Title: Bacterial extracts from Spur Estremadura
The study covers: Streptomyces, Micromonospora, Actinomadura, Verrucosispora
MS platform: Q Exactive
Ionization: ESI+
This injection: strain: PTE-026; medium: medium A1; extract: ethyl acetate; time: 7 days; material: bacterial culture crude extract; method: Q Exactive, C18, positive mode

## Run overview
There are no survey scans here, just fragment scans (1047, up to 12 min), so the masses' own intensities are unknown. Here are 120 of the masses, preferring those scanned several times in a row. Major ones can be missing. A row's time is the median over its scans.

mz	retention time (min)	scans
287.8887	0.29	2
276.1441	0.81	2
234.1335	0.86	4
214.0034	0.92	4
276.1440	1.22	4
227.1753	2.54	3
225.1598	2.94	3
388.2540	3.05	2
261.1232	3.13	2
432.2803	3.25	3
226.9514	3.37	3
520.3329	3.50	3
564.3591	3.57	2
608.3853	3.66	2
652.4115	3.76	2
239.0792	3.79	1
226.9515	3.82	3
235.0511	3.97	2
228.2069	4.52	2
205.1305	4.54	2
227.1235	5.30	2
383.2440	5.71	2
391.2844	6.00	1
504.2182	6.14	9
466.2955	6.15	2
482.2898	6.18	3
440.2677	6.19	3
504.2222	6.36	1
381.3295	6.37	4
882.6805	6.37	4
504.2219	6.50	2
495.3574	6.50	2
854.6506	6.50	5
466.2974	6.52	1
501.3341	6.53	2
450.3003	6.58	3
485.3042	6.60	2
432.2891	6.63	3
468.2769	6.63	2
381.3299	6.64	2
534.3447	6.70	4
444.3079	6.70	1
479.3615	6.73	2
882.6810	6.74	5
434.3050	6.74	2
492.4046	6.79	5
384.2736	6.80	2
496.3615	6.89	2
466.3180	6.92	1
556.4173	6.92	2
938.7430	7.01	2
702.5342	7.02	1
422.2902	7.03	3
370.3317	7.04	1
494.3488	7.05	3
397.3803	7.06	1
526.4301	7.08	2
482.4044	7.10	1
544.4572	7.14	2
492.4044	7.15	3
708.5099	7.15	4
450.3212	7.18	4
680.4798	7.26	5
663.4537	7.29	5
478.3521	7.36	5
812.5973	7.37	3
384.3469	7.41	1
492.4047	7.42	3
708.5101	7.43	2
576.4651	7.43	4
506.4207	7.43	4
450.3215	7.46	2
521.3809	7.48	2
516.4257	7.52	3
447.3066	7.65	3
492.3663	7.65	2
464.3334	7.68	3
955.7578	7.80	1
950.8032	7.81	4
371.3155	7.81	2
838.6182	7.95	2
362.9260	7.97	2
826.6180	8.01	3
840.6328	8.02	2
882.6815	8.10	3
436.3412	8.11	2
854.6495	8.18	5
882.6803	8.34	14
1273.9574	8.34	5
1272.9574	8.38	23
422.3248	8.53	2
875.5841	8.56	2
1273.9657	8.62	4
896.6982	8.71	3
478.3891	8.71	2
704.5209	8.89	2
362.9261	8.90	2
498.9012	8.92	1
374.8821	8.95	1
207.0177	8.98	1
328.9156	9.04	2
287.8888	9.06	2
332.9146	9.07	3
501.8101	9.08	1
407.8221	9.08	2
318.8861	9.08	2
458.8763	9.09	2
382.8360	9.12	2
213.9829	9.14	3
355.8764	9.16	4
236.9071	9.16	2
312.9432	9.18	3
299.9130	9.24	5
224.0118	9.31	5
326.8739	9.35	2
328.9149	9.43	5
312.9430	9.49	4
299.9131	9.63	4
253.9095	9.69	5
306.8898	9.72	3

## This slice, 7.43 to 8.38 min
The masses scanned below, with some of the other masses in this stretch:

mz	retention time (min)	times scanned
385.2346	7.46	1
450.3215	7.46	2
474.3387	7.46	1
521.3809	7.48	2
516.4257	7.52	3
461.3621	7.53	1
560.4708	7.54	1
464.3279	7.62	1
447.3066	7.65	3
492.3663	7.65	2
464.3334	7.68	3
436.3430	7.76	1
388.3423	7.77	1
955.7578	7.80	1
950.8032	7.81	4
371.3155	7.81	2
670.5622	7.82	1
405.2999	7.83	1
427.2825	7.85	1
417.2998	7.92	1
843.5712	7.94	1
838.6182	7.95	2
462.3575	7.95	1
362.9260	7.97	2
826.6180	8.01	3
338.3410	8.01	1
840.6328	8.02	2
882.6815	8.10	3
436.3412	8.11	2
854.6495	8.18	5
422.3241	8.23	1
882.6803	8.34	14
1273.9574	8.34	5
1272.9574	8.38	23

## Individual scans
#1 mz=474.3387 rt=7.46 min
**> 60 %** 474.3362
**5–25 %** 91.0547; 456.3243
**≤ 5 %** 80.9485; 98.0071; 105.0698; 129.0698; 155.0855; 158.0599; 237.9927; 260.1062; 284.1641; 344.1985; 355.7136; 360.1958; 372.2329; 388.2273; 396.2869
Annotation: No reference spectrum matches. Candidate ion formulas, none certain: C32H44NO2+ 0.89.

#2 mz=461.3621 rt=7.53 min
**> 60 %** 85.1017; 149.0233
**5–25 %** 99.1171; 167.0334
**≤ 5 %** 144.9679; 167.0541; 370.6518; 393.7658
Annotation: Ion formula C29H49O4+; adduct and structure open.

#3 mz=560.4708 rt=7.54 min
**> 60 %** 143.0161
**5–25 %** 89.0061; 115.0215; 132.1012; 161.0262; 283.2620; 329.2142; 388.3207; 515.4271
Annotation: [M+NH4]+ of C32H62O4S; a weak lead is dodecyl 3-(3-oxo-3-tetradecoxypropyl)sulfanylpropanoate, CCCCCCCCCCCCCCOC(=O)CCSCCC(=O)OCCCCCCCCCCCC or something close to it.

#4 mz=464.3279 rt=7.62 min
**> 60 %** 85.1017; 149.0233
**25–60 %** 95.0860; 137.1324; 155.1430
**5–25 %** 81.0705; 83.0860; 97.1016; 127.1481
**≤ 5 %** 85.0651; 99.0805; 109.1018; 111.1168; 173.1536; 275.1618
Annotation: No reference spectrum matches. Candidate ion formulas, none certain: C29H42N3O2+ 0.14. Small ions: 127.1481 C9H19+, 97.1016 C7H13+, 85.1017 C6H13+, 83.0860 C6H11+.

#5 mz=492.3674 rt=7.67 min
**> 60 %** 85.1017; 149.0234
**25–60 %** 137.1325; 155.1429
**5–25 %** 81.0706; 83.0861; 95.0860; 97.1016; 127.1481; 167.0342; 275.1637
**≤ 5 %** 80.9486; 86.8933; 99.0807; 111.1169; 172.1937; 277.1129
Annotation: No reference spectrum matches. Formula: undetermined. Small ions: 127.1481 C9H19+, 97.1016 C7H13+, 85.1017 C6H13+, 83.0861 C6H11+.

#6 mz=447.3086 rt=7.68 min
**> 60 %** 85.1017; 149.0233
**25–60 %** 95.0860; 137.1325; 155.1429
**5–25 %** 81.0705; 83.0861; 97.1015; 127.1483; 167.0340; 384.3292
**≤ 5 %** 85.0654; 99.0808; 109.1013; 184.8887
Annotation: Likely formula C27H42O5 ([M+H]+, ion C27H43O5+).

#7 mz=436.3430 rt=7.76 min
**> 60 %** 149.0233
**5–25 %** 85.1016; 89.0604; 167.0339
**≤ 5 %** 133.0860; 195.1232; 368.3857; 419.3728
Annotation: Likely formula C26H42O4 ([M+NH4]+, ion C26H46NO4+). Likely class: Benzene and substituted derivatives.
Ranked candidates for C26H42O4 [M+NH4]+:
  Dinonyl phthalate, CCCCCCCCCOC(=O)c1ccccc1C(=O)OCCCCCCCCC: 0.10
  dinonan-2-yl benzene-1,3-dicarboxylate, CCCCCCCC(C)OC(=O)c1cccc(C(=O)OC(C)CCCCCCC)c1: 0.03
  Di(2,6-dimethyl-4-heptyl) phthalate, CC(C)CC(CC(C)C)OC(=O)c1ccccc1C(=O)OC(CC(C)C)CC(C)C: 0.03
  other: 0.84

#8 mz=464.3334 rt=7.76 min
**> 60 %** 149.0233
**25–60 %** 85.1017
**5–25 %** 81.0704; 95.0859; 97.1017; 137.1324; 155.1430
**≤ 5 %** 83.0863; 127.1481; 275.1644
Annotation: Comes out with scan 6, and the two masses fit one molecule, C27H42O5, as [M+H]+ there and [M+NH4]+ here. The ion is then C27H46NO5+.

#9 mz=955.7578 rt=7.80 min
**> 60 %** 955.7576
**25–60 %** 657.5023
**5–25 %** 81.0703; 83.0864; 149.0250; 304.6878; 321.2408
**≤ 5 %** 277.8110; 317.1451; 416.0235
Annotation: Ion formula probably C57H104NaO9+.

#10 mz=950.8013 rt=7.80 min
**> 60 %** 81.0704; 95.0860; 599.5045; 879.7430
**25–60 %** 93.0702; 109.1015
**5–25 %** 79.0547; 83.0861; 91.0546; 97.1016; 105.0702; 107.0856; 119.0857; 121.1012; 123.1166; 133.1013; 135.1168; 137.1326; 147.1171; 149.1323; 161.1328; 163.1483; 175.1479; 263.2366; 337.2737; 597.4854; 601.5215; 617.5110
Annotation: Ion formula probably C57H108NO9+.

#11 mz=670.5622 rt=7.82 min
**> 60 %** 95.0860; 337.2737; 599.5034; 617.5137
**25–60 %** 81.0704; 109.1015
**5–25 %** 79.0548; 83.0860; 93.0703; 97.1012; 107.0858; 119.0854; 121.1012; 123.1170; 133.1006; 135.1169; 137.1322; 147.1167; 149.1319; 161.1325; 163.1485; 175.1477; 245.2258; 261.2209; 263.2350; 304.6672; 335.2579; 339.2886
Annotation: Likely formula C39H72O7 ([M+NH4]+, ion C39H76NO7+).

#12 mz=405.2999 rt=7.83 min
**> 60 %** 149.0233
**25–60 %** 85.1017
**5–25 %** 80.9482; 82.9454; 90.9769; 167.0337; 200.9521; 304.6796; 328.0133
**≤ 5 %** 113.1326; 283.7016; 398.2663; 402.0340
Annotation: [M+H]+ of C25H40O4; a weak lead is 2-O-(6-methylheptyl) 1-O-nonyl benzene-1,2-dicarboxylate, CCCCCCCCCOC(=O)c1ccccc1C(=O)OCCCCCC(C)C or something close to it. Likely class: Benzene and substituted derivatives.

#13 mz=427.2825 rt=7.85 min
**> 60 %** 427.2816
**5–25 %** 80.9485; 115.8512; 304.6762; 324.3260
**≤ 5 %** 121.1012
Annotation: Comes out with scan 12, and the two masses fit one molecule, C25H40O4, as [M+H]+ there and [M+Na]+ here. So this ion is probably C25H40NaO4+.

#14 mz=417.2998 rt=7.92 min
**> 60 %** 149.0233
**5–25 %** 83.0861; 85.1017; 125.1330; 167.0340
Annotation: Likely formula C26H40O4 ([M+H]+, ion C26H41O4+).
Ranked candidates for C26H40O4 [M+H]+:
  CCCCCC=CCCOC(=O)c1ccccc1C(=O)OCCCCCCCCC (in silico): 0.13
  other: 0.87

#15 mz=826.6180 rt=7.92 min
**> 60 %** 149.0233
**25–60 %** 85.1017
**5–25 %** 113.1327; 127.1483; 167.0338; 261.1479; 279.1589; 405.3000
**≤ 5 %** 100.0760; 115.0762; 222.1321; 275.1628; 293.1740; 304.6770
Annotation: Likely formula C25H40O4 ([2M+NH4]+, ion C50H84NO8+). Another ion of the same compound would help confirm this.

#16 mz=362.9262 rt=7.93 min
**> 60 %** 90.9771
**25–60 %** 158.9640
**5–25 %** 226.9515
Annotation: Likely salt cluster ion.

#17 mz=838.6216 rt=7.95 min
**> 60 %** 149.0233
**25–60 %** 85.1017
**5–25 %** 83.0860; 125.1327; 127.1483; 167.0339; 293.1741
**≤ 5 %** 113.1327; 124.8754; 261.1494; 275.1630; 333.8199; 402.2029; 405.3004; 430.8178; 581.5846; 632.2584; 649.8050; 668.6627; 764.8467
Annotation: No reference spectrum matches. Formula: undetermined. Small ions: 127.1483 C9H19+, 125.1327 C9H17+, 85.1017 C6H13+, 83.0860 C6H11+.

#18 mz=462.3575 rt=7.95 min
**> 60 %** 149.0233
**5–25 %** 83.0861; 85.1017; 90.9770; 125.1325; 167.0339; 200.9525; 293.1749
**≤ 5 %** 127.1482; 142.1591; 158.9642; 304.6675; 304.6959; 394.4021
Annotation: Likely formula C28H44O4 ([M+NH4]+, ion C28H48NO4+).

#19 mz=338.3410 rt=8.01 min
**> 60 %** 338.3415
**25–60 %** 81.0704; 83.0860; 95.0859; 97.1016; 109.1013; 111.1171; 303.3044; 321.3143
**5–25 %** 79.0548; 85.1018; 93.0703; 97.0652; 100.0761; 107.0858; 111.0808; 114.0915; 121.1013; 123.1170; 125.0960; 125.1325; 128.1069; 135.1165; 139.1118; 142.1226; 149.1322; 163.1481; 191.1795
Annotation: Likely formula C22H43NO ([M+H]+, ion C22H44NO+). Likely class: Fatty Acyls.

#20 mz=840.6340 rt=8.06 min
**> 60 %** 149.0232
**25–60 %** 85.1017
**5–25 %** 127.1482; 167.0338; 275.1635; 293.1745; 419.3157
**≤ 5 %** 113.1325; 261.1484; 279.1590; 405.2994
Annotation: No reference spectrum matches. Formula: undetermined. Small ions: 127.1482 C9H19+, 85.1017 C6H13+.

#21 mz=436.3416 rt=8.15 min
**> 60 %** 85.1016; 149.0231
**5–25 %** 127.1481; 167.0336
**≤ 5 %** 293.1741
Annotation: [M+NH4]+ of C26H42O4; probably Diisononyl phthalate, CC(C)CCCCCCOC(=O)c1ccccc1C(=O)OCCCCCCC(C)C or a near isomer. Likely class: Benzene and substituted derivatives.

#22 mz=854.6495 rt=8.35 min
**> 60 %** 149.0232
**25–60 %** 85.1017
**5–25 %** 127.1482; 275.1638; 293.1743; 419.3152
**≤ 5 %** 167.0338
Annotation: This mass peaks at the same time as that of scan 21, and together they fit one molecule, C26H42O4, as [M+NH4]+ there and [2M+NH4]+ here. From this scan alone: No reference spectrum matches. Formula: undetermined. Small ions: 127.1482 C9H19+, 85.1017 C6H13+.

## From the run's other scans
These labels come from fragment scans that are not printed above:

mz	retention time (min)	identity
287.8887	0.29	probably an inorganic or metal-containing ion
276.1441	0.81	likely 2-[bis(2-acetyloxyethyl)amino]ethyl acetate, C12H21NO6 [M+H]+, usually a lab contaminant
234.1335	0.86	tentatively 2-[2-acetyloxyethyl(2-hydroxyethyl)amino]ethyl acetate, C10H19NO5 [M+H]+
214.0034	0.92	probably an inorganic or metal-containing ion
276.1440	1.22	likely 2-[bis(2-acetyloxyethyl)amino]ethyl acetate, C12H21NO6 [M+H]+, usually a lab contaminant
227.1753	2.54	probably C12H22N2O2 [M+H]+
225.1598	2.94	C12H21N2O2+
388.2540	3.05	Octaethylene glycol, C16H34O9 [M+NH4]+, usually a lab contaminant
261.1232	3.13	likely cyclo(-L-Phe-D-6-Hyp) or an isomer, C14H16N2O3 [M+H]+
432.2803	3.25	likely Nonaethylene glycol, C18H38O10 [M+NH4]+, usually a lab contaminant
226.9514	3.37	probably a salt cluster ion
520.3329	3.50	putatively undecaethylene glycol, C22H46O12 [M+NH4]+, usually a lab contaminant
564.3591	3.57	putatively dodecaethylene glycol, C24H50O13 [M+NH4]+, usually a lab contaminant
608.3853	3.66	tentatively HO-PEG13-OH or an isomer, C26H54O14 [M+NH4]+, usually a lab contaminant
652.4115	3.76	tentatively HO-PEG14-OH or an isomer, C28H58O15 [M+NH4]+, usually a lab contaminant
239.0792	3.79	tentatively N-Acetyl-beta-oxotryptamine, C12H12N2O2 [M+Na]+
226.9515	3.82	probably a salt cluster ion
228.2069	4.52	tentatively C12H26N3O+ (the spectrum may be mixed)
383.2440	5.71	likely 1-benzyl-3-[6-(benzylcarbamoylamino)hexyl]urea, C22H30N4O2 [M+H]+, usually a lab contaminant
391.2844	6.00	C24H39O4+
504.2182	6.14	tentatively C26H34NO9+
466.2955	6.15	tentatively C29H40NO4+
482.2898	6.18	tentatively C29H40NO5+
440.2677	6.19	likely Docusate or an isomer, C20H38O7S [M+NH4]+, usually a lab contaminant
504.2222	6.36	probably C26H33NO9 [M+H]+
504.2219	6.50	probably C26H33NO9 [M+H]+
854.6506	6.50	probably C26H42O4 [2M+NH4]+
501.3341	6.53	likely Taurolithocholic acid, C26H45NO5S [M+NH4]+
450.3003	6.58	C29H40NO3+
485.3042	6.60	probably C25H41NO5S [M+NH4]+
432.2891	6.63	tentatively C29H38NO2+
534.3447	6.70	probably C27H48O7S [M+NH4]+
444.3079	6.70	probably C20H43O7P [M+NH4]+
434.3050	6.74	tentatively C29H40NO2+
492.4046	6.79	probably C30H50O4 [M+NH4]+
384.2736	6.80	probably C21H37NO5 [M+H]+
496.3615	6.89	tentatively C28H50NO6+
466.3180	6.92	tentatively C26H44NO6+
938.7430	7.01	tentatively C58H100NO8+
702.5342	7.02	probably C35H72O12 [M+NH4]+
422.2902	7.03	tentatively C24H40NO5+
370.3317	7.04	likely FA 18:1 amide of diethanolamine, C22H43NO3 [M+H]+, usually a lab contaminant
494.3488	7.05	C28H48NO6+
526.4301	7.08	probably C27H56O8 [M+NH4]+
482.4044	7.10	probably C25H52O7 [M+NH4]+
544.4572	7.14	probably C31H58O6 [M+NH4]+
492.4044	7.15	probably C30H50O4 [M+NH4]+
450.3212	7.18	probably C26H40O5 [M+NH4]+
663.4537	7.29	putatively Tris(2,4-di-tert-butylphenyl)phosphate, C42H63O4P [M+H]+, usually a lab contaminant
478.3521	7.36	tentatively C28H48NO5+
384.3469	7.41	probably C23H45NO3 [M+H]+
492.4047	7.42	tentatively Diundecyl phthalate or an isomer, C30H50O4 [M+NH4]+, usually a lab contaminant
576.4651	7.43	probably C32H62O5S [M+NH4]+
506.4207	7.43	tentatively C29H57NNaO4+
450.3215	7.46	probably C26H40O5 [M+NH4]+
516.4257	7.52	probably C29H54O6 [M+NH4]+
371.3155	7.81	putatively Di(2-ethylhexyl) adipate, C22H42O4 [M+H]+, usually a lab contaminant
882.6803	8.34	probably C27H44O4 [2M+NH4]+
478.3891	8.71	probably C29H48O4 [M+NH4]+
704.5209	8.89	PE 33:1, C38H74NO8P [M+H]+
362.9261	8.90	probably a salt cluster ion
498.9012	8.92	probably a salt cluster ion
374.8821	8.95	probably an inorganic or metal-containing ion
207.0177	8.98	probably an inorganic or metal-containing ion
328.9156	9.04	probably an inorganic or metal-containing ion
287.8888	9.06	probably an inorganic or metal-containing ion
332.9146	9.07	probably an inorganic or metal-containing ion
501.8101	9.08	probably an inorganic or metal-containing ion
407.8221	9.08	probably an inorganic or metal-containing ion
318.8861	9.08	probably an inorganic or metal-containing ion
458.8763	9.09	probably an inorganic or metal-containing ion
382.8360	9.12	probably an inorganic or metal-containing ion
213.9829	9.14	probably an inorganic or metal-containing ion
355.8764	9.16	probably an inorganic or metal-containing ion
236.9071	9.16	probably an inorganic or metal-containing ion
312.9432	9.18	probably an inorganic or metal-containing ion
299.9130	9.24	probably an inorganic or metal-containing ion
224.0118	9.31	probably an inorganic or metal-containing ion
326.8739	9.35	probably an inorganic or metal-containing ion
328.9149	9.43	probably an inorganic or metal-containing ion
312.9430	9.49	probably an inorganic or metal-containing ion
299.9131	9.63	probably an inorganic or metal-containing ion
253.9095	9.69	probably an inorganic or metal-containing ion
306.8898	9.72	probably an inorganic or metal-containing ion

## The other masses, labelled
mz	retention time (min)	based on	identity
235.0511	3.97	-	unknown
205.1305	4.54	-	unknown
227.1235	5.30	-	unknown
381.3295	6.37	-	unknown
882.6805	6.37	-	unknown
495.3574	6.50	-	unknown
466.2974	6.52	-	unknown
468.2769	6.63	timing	probably [M+H]+ of the molecule that gives 485.3042 (C25H41NO5S)
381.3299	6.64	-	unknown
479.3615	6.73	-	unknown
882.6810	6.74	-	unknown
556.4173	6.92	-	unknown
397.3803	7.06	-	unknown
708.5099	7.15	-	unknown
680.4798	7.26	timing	probably [M+NH4]+ of the molecule that gives 663.4537 (putatively Tris(2,4-di-tert-butylphenyl)phosphate), usually a lab contaminant
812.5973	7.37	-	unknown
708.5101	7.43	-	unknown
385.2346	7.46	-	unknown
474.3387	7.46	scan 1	unknown
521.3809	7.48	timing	probably [M+Na]+ of the molecule that gives 516.4257 (C29H54O6)
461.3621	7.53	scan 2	C29H49O4+
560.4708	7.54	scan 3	tentatively dodecyl 3-(3-oxo-3-tetradecoxypropyl)sulfanylpropanoate or an isomer, C32H62O4S [M+NH4]+, usually a lab contaminant
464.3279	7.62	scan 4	unknown
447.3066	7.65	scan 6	probably C27H42O5 [M+H]+
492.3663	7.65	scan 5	unknown
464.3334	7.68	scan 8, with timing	probably [M+NH4]+ of the molecule that gives 447.3066 (C27H42O5)
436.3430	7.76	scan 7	probably C26H42O4 [M+NH4]+
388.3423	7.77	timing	probably [M+NH4]+ of the molecule that gives 371.3155 (putatively Di(2-ethylhexyl) adipate), usually a lab contaminant
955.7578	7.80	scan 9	tentatively C57H104NaO9+
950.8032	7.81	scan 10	tentatively C57H108NO9+
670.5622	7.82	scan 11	probably C39H72O7 [M+NH4]+
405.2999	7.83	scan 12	tentatively 2-O-(6-methylheptyl) 1-O-nonyl benzene-1,2-dicarboxylate or an isomer, C25H40O4 [M+H]+, usually a lab contaminant
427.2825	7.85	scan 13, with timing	probably [M+Na]+ of the molecule that gives 405.2999 (C25H40O4), usually a lab contaminant
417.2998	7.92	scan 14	probably C26H40O4 [M+H]+
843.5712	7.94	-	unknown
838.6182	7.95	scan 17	unknown
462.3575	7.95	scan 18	probably C28H44O4 [M+NH4]+
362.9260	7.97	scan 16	probably a salt cluster ion
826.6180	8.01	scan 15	probably C25H40O4 [2M+NH4]+
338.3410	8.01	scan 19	probably C22H43NO [M+H]+
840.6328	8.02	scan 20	unknown
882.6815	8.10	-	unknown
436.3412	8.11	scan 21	likely Diisononyl phthalate or an isomer, C26H42O4 [M+NH4]+, usually a lab contaminant
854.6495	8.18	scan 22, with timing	probably [2M+NH4]+ of the molecule that gives 436.3412 (likely Diisononyl phthalate or an isomer), usually a lab contaminant
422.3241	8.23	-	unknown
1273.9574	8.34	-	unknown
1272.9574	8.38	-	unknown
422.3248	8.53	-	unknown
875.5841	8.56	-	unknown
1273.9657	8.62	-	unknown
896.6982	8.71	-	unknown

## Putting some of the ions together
- At 6.60 min, 2 masses probably come from one molecule, C25H41NO5S: 485.3042 [M+NH4]+ and 468.2769 [M+H]+.
- At 7.29 min, 2 masses probably come from one molecule, putatively Tris(2,4-di-tert-butylphenyl)phosphate (C42H63O4P), usually a lab contaminant: 663.4537 [M+H]+ and 680.4798 [M+NH4]+.
- At 7.52 min, 2 masses probably come from one molecule, C29H54O6: 516.4257 [M+NH4]+ and 521.3809 [M+Na]+.
- At 7.65 min, 2 masses probably come from one molecule, C27H42O5: 447.3066 [M+H]+ and 464.3334 [M+NH4]+.
- At 7.81 min, 2 masses probably come from one molecule, putatively Di(2-ethylhexyl) adipate (C22H42O4), usually a lab contaminant: 371.3155 [M+H]+ and 388.3423 [M+NH4]+.
- At 7.83 min, 2 masses probably come from one molecule, tentatively 2-O-(6-methylheptyl) 1-O-nonyl benzene-1,2-dicarboxylate or an isomer (C25H40O4), usually a lab contaminant: 405.2999 [M+H]+ and 427.2825 [M+Na]+.
- At 8.11 min, 2 masses probably come from one molecule, likely Diisononyl phthalate or an isomer (C26H42O4), usually a lab contaminant: 436.3412 [M+NH4]+ and 854.6495 [2M+NH4]+.